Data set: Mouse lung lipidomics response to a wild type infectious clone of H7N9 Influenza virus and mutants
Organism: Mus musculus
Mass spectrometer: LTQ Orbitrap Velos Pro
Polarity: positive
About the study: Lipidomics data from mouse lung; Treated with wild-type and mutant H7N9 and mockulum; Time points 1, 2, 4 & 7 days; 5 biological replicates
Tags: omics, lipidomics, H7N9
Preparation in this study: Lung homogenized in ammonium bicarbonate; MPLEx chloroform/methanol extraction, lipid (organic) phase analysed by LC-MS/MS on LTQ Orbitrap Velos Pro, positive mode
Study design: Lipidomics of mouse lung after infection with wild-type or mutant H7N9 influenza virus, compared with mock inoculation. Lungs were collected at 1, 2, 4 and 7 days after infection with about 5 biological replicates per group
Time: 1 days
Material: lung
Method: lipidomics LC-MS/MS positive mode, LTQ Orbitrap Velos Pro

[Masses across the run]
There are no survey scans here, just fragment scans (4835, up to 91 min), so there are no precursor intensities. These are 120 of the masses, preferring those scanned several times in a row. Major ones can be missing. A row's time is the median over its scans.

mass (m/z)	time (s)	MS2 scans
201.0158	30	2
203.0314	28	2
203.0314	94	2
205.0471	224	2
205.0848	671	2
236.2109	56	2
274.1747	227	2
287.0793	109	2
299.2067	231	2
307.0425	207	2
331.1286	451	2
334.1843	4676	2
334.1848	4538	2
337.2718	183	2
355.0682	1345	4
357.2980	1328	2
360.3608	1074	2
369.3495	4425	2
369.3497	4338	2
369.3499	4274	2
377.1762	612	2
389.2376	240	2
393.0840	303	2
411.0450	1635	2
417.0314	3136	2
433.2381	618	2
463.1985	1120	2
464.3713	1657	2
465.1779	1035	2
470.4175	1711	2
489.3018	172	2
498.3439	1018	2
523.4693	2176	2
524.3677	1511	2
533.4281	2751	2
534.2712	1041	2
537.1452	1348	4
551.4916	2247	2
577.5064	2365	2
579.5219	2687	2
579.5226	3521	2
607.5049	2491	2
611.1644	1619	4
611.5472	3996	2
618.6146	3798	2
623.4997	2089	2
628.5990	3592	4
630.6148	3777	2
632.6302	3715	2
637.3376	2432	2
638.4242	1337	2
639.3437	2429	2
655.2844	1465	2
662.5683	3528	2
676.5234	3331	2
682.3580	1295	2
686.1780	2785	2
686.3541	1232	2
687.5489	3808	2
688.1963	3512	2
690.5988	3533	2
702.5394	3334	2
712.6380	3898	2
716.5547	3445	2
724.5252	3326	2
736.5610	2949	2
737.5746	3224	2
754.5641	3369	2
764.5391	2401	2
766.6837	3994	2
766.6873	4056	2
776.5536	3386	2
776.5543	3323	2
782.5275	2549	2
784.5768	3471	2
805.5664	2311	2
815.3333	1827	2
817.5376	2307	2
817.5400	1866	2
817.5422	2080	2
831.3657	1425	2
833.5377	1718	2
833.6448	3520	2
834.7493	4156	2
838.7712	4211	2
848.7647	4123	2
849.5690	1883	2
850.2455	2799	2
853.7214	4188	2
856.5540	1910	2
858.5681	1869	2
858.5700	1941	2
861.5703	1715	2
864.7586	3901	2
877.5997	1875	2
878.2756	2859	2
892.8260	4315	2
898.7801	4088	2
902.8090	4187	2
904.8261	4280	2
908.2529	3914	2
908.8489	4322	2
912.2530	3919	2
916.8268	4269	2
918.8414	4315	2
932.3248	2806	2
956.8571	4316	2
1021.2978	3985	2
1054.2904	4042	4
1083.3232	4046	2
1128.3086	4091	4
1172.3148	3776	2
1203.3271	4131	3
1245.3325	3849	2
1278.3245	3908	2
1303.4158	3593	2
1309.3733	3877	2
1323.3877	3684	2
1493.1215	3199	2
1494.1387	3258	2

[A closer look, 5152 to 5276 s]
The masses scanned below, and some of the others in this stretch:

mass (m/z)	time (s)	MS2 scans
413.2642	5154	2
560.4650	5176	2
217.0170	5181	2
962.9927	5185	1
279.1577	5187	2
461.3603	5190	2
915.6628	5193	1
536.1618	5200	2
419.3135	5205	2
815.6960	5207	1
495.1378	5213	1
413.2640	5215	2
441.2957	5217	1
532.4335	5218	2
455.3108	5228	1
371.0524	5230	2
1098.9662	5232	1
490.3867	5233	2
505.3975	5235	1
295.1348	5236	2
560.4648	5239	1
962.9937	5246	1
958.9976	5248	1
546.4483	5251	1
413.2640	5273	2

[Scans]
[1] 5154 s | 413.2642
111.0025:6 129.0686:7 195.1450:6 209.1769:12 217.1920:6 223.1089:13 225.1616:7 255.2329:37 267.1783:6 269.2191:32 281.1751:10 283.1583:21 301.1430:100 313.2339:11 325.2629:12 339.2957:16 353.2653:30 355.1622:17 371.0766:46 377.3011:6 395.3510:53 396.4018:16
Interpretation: Tentative composition C24H38NaO4+.

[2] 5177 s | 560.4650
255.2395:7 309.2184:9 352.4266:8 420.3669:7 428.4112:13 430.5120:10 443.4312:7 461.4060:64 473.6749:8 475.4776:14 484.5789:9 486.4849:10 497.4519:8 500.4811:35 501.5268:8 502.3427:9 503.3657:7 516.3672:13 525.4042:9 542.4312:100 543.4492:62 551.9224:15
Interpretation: Tentative composition C35H62NO4+. This scan alone may not settle the call.

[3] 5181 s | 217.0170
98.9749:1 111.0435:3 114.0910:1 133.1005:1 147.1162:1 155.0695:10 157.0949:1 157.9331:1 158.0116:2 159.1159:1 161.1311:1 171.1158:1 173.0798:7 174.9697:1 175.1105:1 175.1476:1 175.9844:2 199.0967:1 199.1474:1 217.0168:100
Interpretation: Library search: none. No confident formula. Losses from the precursor: C3H6 to 174.9697. Small ions: 111.0435 C6H7O2+.

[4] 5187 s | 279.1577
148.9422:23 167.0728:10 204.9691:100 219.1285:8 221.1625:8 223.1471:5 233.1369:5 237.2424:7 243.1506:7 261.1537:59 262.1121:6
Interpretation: The ion is C16H23O4+. This scan alone may not settle the call. Some main peaks are unassigned, so the spectrum may be mixed.

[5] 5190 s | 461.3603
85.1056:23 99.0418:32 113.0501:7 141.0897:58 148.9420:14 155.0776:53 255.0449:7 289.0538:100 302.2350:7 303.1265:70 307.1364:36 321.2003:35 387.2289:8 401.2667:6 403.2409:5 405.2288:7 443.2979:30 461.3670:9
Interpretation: The ion is C29H49O4+. This scan alone may not settle the call. Some main peaks are unassigned, so the spectrum may be mixed.

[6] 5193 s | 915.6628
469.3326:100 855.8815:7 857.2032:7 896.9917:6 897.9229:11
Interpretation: Tentative composition C56H92NaO8+. This scan alone may not settle the call.

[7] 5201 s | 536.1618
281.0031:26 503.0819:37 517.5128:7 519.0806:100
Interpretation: Reads as siloxane background ion. This scan alone may not settle the call.

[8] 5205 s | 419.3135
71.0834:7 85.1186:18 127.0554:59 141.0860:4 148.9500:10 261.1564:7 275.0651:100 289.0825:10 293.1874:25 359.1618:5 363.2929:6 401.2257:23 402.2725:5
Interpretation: Tentative composition C26H43O4+. This scan alone may not settle the call. Some main peaks are unassigned, so the spectrum may be mixed.

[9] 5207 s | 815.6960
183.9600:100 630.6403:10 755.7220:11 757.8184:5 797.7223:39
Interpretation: Tentative composition C47H96N2O6P+. Some main peaks are unassigned, so the spectrum may be mixed.

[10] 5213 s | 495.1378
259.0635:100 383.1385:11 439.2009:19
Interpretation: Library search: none. Ranked ion formulas (unconfirmed): C20H28N2NaO9S+ 0.23.

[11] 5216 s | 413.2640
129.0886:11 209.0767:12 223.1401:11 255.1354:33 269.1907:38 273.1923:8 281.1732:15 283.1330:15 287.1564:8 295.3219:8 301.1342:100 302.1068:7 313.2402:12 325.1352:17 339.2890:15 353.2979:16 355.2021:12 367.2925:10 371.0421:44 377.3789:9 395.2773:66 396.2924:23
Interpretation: Tentative composition C24H38NaO4+.

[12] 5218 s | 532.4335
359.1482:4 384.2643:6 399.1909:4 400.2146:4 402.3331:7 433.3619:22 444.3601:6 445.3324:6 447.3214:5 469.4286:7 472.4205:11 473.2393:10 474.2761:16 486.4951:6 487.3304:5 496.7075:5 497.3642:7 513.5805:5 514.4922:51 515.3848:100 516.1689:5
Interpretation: Tentative composition C33H58NO4+. This scan alone may not settle the call. Some main peaks are unassigned, so the spectrum may be mixed.

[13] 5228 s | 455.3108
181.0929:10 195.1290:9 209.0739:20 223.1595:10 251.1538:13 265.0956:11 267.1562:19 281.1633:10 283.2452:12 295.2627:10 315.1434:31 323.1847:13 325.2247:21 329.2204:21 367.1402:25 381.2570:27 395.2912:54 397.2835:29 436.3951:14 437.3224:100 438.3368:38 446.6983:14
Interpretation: Tentative composition C27H44NaO4+.

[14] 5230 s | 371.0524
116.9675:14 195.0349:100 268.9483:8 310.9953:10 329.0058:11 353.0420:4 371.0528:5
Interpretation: Reads as metal adduct ion.

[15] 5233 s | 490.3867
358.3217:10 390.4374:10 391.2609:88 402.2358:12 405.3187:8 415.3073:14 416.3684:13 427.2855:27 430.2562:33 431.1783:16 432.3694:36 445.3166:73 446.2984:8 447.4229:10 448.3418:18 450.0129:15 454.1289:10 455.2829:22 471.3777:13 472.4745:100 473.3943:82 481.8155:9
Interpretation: Tentative composition C30H52NO4+. Some main peaks are unassigned, so the spectrum may be mixed.

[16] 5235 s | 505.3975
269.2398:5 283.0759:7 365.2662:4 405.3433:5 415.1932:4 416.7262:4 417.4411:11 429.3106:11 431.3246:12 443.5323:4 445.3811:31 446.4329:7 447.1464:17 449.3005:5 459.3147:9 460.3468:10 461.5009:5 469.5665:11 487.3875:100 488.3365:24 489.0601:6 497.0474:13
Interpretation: Tentative composition C30H53N2O4+.

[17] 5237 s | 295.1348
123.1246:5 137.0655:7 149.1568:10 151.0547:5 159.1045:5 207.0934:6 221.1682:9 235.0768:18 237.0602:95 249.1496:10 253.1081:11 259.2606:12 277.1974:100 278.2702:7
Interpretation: Reads as siloxane background ion. This scan alone may not settle the call.

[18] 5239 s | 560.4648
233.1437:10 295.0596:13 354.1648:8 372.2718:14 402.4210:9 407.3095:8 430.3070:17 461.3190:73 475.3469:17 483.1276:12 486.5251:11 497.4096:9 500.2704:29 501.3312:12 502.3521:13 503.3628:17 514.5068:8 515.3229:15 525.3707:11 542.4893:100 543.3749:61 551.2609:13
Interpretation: Tentative composition C35H62NO4+. This scan alone may not settle the call. Some main peaks are unassigned, so the spectrum may be mixed.

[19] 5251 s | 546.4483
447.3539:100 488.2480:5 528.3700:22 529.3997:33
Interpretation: Tentative composition C34H60NO4+.

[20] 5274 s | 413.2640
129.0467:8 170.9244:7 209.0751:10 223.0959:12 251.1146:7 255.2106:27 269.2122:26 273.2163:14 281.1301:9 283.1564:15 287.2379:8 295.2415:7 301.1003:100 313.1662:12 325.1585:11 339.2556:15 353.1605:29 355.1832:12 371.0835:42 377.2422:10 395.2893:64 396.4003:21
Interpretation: Tentative composition C24H38NaO4+. Some main peaks are unassigned, so the spectrum may be mixed.

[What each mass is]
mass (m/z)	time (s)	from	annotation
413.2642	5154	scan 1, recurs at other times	tentatively C24H38NaO4+ (perhaps background, or a peak's tail)
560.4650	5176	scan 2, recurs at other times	tentatively C35H62NO4+ (perhaps background, or a peak's tail)
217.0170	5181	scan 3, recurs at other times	unknown (perhaps background, or a peak's tail)
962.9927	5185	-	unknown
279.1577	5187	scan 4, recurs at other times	probably C16H23O4+ (the spectrum may be mixed) (perhaps background, or a peak's tail)
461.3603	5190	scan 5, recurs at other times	probably C29H49O4+ (the spectrum may be mixed) (perhaps background, or a peak's tail)
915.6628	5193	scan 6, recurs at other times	tentatively C56H92NaO8+ (perhaps background, or a peak's tail)
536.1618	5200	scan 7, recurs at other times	probably a siloxane background ion (perhaps background, or a peak's tail)
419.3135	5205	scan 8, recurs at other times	tentatively C26H43O4+ (the spectrum may be mixed) (perhaps background, or a peak's tail)
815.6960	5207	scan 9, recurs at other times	tentatively C47H96N2O6P+ (the spectrum may be mixed) (perhaps background, or a peak's tail)
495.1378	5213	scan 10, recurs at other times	unknown (perhaps background, or a peak's tail)
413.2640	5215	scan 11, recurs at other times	tentatively C24H38NaO4+ (perhaps background, or a peak's tail)
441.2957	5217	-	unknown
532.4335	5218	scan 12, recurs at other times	tentatively C33H58NO4+ (the spectrum may be mixed) (perhaps background, or a peak's tail)
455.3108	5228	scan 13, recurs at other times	tentatively C27H44NaO4+ (perhaps background, or a peak's tail)
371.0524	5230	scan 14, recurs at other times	probably a metal adduct ion (perhaps background, or a peak's tail)
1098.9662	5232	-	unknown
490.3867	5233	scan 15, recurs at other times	tentatively C30H52NO4+ (the spectrum may be mixed) (perhaps background, or a peak's tail)
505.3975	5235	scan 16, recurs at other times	tentatively C30H53N2O4+ (perhaps background, or a peak's tail)
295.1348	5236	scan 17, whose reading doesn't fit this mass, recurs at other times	unknown (perhaps background, or a peak's tail)
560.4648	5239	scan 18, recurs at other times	tentatively C35H62NO4+ (the spectrum may be mixed) (perhaps background, or a peak's tail)
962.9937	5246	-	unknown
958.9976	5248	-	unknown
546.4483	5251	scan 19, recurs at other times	tentatively C34H60NO4+ (perhaps background, or a peak's tail)
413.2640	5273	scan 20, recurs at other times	tentatively C24H38NaO4+ (the spectrum may be mixed) (perhaps background, or a peak's tail)